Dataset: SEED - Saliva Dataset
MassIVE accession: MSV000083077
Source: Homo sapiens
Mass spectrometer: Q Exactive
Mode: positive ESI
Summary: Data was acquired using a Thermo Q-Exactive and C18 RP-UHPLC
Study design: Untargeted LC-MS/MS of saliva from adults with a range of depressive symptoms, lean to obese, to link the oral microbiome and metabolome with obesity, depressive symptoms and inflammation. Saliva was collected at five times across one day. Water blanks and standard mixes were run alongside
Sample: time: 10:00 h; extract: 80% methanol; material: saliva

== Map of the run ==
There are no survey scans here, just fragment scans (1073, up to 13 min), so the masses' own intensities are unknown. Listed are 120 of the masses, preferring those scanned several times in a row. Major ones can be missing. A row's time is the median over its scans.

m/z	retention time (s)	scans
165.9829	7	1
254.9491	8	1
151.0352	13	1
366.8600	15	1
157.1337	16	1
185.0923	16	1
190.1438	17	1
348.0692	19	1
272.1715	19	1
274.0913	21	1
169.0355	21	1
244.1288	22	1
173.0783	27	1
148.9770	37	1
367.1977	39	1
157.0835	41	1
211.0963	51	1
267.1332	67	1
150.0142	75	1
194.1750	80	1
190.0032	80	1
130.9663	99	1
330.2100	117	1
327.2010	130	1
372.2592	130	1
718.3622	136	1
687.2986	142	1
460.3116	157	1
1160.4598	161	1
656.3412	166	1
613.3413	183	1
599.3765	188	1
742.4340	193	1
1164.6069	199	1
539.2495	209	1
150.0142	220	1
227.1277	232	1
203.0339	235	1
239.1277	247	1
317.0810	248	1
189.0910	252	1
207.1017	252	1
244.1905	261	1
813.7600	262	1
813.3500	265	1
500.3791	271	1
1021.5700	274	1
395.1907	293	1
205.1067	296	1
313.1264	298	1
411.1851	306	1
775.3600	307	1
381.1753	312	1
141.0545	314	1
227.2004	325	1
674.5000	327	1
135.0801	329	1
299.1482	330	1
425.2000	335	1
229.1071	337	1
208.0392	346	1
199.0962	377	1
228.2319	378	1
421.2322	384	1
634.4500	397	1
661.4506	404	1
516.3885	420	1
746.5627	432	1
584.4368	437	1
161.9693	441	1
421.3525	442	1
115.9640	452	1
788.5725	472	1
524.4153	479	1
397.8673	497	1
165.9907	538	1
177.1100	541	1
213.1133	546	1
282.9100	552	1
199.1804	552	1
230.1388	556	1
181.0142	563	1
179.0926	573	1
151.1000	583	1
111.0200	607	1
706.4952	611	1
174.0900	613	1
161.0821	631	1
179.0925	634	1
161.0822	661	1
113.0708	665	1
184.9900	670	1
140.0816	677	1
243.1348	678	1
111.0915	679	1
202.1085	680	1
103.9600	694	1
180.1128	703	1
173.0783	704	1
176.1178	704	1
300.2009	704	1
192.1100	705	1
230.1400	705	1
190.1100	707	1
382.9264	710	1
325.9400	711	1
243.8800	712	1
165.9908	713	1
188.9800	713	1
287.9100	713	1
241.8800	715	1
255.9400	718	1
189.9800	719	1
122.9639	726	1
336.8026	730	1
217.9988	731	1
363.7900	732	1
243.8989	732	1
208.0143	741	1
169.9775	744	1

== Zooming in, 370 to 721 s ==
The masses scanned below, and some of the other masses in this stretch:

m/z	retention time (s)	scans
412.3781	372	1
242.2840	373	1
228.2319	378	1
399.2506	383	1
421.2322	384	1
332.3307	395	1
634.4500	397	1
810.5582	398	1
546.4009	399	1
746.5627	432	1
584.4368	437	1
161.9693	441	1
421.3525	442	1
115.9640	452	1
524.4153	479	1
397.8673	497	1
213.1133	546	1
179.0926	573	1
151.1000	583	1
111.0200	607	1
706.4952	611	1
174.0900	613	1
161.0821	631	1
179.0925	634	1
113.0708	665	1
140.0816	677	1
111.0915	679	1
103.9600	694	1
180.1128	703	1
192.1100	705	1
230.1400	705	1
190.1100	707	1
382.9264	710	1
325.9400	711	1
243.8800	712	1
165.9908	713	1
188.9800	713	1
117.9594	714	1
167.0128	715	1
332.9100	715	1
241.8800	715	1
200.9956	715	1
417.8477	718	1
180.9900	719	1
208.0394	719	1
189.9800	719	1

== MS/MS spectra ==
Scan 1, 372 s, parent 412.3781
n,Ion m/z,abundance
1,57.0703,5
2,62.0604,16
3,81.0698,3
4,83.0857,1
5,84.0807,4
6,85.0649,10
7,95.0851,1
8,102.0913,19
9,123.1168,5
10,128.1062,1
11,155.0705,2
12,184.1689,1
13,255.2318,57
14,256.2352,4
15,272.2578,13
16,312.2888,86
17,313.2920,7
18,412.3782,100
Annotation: Likely formula C25H49NO3 ([M+H]+, ion C25H50NO3+). Class: Fatty Acyls.
Chance of each structure for C25H49NO3 [M+H]+:
CCCCCCCCCCCCCC(=O)OCCN1C(C)(C)CC(O)CC1(C)C (in silico), p=0.18
none of these, p=0.82
Annotated peaks:
m/z 57.0703 C4H9+
m/z 62.0604 C2H8NO+
m/z 84.0807 C5H10N+
m/z 85.0649 C5H9O+
m/z 102.0913 C5H12NO+
m/z 123.1168 C9H15+
m/z 255.2318 C16H31O2+
m/z 272.2578 C16H34NO2+
m/z 312.2888 C19H38NO2+
m/z 412.3782 C25H50NO3+ (precursor)

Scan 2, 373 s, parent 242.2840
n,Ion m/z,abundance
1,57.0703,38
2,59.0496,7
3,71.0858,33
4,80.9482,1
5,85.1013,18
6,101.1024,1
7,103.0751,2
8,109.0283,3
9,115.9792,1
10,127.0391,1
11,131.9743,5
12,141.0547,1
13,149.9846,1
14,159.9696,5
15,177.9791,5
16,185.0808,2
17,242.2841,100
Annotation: Ion formula C16H36N+; adduct and structure open. Class: Organonitrogen compounds.
Annotated peaks:
m/z 57.0703 C4H9+
m/z 71.0858 C5H11+
m/z 85.1013 C6H13+
m/z 242.2841 C16H36N+ (precursor)

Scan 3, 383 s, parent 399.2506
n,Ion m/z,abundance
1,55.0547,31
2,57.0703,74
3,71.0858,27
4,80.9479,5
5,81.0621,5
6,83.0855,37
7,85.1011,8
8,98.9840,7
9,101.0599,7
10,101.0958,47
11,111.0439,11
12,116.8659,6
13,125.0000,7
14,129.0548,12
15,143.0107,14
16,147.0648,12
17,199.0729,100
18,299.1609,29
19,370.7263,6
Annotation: Best structure, with high confidence: Tri(butoxyethyl)phosphate, CCCCOCCOP(=O)(OCCOCCCC)OCCOCCCC (C18H39O7P, [M+H]+). Class: Organic phosphoric acids and derivatives.
Chance of each structure for C18H39O7P [M+H]+:
Tri(butoxyethyl)phosphate, CCCCOCCOP(=O)(OCCOCCCC)OCCOCCCC, p=0.94
none of these, p=0.06
Annotated peaks:
m/z 55.0547 C4H7+
m/z 57.0703 C4H9+
m/z 71.0858 C5H11+
m/z 83.0855 C6H11+
m/z 85.1011 C6H13+
m/z 98.9840 H4O4P+
m/z 101.0599 C5H9O2+
m/z 101.0958 C6H13O+
m/z 111.0439 C6H7O2+
m/z 125.0000 C2H6O4P+
m/z 129.0548 C6H9O3+
m/z 143.0107 C2H8O5P+
m/z 147.0648 C6H11O4+
m/z 199.0729 C6H16O5P+
m/z 299.1609 C12H28O6P+

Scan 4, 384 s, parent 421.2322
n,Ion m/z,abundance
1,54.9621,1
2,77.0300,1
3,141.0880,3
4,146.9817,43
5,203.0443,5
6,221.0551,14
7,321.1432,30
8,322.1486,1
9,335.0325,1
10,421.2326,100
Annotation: Comes out with scan 3, and the two masses fit one molecule, C18H39O7P, as [M+H]+ there and [M+Na]+ here. The ion is then C18H39NaO7P+.
Chance of each structure for C18H39O7P [M+Na]+:
Tri(butoxyethyl)phosphate, CCCCOCCOP(=O)(OCCOCCCC)OCCOCCCC, p=0.17
none of these, p=0.83
Annotated peaks:
m/z 141.0880 C6H14NaO2+
m/z 146.9817 C2H5NaO4P+
m/z 203.0443 C6H13NaO4P+
m/z 221.0551 C6H15NaO5P+
m/z 321.1432 C12H27NaO6P+
m/z 421.2326 C18H39NaO7P+ (precursor)

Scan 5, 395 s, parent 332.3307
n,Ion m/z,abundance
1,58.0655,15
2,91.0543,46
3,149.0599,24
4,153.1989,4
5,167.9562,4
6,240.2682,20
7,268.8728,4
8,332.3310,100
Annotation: [M]+ of C23H42N: Benzyl-dimethyl-tetradecylammonium, CCCCCCCCCCCCCC[N+](C)(C)Cc1ccccc1, or an isomer much like it.
Annotated peaks:
m/z 58.0655 C3H8N+
m/z 91.0543 C7H7+
m/z 240.2682 C16H34N+
m/z 332.3310 C23H42N+ (precursor)

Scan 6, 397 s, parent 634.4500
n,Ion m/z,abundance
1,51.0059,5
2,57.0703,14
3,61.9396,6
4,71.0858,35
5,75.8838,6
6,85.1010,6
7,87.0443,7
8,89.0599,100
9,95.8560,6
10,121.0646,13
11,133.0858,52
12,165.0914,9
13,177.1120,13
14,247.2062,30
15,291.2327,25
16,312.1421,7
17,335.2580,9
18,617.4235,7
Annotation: [M+NH4]+, C33H60O10, CCCCCCCCCc1ccc(OCCOCCOCCOCCOCCOCCOCCOCCOCCO)cc1, Nonoxynol-9 [level 2].
Annotated peaks:
m/z 57.0703 C4H9+
m/z 71.0858 C5H11+
m/z 85.1010 C6H13+
m/z 87.0443 C4H7O2+
m/z 89.0599 C4H9O2+
m/z 121.0646 C8H9O+
m/z 133.0858 C6H13O3+
m/z 165.0914 C10H13O2+
m/z 177.1120 C8H17O4+
m/z 247.2062 C17H27O+
m/z 291.2327 C19H31O2+
m/z 335.2580 C21H35O3+
m/z 617.4235 C33H61O10+

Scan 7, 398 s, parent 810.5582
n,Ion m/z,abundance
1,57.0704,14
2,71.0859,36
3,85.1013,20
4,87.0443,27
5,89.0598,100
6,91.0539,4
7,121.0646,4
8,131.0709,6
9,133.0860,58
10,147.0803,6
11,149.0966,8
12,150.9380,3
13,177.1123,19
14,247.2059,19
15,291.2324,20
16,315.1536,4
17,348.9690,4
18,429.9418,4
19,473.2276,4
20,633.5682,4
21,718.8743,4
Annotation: Likely formula C41H76O14 ([M+NH4]+, ion C41H80NO14+). Class: Phenol ethers.
Chance of each structure for C41H76O14 [M+NH4]+:
CCCCCCCCCc1ccc(OCCOCCOCCOCCOCCOCCOCCOCCOCCOCCOCCOCCOCCO)cc1, p=0.46
CCCCCCC(C)(C)c1ccc(OCCOCCOCCOCCOCCOCCOCCOCCOCCOCCOCCOCCOCCO)cc1, p=0.07
CCC(C)CCC(CC)c1ccc(OCCOCCOCCOCCOCCOCCOCCOCCOCCOCCOCCOCCOCCO)cc1, p=0.05
CCCCCC(C)(CC)c1ccc(OCCOCCOCCOCCOCCOCCOCCOCCOCCOCCOCCOCCOCCO)cc1, p=0.04
none of these, p=0.38
Annotated peaks:
m/z 57.0704 C4H9+
m/z 71.0859 C5H11+
m/z 85.1013 C6H13+
m/z 87.0443 C4H7O2+
m/z 89.0598 C4H9O2+
m/z 91.0539 C7H7+
m/z 121.0646 C8H9O+
m/z 131.0709 C6H11O3+
m/z 133.0860 C6H13O3+
m/z 147.0803 C10H11O+
m/z 149.0966 C10H13O+
m/z 177.1123 C8H17O4+
m/z 247.2059 C17H27O+
m/z 291.2324 C19H31O2+
m/z 633.5682 C37H77O7+

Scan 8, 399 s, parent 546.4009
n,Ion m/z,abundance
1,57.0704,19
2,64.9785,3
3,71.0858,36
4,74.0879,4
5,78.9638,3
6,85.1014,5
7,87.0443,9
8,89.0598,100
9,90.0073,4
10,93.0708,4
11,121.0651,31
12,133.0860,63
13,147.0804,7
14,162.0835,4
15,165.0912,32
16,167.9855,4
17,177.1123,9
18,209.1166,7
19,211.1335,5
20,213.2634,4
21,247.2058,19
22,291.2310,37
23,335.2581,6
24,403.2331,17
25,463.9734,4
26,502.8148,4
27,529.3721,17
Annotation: Likely formula C29H52O8 ([M+NH4]+, ion C29H56NO8+). Class: Phenol ethers.
Chance of each structure for C29H52O8 [M+NH4]+:
CCCCCCCCCc1ccc(OCCOCCOCCOCCOCCOCCOCCO)cc1, p=0.49
CCCCCCC(C)(C)c1ccc(OCCOCCOCCOCCOCCOCCOCCO)cc1, p=0.06
CCC(C)CCC(CC)c1ccc(OCCOCCOCCOCCOCCOCCOCCO)cc1, p=0.05
CC(C)CCCCCCc1ccc(OCCOCCOCCOCCOCCOCCOCCO)cc1, p=0.03
none of these, p=0.37
Annotated peaks:
m/z 57.0704 C4H9+
m/z 71.0858 C5H11+
m/z 85.1014 C6H13+
m/z 87.0443 C4H7O2+
m/z 121.0651 C8H9O+
m/z 147.0804 C10H11O+
m/z 165.0912 C10H13O2+
m/z 209.1166 C12H17O3+
m/z 211.1335 C12H19O3+
m/z 247.2058 C17H27O+
m/z 291.2310 C19H31O2+
m/z 403.2331 C20H35O8+
m/z 529.3721 C29H53O8+

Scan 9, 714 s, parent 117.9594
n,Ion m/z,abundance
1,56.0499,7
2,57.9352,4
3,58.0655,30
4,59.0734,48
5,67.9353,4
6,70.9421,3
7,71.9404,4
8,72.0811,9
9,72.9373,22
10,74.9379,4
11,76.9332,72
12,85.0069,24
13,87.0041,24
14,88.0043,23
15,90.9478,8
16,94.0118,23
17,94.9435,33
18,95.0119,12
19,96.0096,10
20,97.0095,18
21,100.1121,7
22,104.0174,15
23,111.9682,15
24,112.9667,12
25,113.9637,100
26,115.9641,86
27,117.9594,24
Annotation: Likely inorganic or metal-containing ion. This scan alone may not settle the call.

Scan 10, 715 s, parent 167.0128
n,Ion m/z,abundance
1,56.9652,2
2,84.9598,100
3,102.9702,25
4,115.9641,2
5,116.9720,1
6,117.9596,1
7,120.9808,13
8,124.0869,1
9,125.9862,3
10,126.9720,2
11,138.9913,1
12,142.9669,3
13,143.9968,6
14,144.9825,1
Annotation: Likely inorganic or metal-containing ion.

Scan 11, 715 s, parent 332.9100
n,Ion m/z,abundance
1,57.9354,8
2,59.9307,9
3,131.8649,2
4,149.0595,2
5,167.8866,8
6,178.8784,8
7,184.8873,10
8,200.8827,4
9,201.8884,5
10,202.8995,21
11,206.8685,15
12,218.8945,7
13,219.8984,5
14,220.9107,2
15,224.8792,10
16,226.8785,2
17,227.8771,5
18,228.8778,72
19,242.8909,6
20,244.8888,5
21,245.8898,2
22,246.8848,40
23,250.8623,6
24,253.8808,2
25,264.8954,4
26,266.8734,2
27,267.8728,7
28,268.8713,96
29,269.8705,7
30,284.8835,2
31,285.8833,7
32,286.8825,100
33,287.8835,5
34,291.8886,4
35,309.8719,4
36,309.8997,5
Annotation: Likely inorganic or metal-containing ion.

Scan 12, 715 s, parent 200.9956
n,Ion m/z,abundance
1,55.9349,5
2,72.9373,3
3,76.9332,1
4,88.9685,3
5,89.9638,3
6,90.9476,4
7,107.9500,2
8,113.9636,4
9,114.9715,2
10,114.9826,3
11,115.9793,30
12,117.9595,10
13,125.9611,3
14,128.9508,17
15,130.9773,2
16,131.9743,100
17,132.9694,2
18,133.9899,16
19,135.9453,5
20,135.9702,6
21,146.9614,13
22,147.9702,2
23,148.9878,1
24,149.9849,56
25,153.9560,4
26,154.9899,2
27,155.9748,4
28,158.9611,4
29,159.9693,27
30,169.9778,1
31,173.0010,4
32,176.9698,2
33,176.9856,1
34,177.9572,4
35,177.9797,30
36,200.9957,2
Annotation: Likely inorganic or metal-containing ion.

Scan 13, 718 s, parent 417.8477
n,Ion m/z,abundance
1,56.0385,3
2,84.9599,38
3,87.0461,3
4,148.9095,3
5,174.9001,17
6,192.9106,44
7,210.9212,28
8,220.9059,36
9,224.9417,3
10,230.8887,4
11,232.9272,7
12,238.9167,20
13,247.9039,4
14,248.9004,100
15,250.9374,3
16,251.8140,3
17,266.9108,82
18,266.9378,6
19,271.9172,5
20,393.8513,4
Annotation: Likely inorganic or metal-containing ion.

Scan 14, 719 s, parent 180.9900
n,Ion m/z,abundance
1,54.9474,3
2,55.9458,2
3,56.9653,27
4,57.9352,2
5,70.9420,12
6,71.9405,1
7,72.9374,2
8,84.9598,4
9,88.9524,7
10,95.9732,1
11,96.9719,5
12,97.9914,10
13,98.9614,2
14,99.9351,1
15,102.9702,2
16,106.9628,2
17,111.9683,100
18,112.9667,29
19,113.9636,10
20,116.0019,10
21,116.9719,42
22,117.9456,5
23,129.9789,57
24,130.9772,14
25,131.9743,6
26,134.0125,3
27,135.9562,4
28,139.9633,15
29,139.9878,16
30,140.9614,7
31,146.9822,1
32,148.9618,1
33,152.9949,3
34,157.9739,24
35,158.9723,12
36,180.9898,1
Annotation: Likely inorganic or metal-containing ion.

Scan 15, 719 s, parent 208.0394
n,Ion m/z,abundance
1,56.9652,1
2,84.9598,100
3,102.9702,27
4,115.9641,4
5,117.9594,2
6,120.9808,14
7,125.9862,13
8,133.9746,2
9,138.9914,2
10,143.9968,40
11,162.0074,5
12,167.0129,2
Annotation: Probably not a sample metabolite as such: calcium adduct ion, CaC7H10N3O2+.

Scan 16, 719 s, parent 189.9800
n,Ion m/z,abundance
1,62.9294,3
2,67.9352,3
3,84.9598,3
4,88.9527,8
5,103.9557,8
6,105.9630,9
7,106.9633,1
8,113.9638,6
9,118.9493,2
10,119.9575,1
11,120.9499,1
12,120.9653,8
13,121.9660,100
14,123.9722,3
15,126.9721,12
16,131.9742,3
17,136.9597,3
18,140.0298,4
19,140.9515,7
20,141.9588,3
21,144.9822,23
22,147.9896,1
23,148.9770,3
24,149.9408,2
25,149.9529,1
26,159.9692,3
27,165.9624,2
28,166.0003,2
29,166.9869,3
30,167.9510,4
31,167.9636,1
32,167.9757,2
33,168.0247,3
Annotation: Likely inorganic or metal-containing ion.

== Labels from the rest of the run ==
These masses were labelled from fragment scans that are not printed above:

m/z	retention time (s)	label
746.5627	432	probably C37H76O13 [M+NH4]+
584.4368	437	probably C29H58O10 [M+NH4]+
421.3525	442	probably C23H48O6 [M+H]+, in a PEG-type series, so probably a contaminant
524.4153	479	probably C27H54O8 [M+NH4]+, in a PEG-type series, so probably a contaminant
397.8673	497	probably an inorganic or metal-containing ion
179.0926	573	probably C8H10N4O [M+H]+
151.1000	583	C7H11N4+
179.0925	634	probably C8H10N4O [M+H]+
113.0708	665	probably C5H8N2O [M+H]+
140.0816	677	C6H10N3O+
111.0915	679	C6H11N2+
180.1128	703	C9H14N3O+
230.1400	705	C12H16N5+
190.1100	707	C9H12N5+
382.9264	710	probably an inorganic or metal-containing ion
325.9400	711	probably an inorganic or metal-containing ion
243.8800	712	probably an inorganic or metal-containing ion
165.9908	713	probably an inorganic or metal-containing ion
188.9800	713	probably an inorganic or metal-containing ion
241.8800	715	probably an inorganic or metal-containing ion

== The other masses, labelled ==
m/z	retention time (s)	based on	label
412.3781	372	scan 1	probably C25H49NO3 [M+H]+
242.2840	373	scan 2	C16H36N+
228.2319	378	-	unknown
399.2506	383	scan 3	Tri(butoxyethyl)phosphate, C18H39O7P [M+H]+, usually a lab contaminant
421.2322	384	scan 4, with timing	probably [M+Na]+ of the molecule that gives 399.2506 (Tri(butoxyethyl)phosphate), usually a lab contaminant
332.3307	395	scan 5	Benzyl-dimethyl-tetradecylammonium or an isomer, C23H42N [M]+, usually a lab contaminant
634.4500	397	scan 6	putatively Nonoxynol-9, C33H60O10 [M+NH4]+, usually a lab contaminant
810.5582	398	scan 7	probably C41H76O14 [M+NH4]+
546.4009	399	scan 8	probably C29H52O8 [M+NH4]+, in a PEG-type series, so probably a contaminant
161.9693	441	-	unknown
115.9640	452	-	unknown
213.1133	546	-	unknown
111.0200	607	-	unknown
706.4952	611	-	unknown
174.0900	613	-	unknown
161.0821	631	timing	probably [M+H-H2O]+ of the molecule that gives 179.0925 (C8H10N4O)
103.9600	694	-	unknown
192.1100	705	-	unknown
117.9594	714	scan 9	probably an inorganic or metal-containing ion
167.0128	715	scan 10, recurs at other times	probably an inorganic or metal-containing ion (perhaps background, or a peak's tail)
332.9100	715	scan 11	probably an inorganic or metal-containing ion
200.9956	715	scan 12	probably an inorganic or metal-containing ion
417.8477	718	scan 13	probably an inorganic or metal-containing ion
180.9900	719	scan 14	probably an inorganic or metal-containing ion
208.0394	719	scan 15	probably a calcium adduct ion
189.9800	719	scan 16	probably an inorganic or metal-containing ion

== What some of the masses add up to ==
- At 383 s, 2 masses probably come from one molecule, Tri(butoxyethyl)phosphate (C18H39O7P), usually a lab contaminant: 399.2506 [M+H]+ and 421.2322 [M+Na]+.
- At 634 s, 2 masses probably come from one molecule, C8H10N4O: 179.0925 [M+H]+ and 161.0821 [M+H-H2O]+.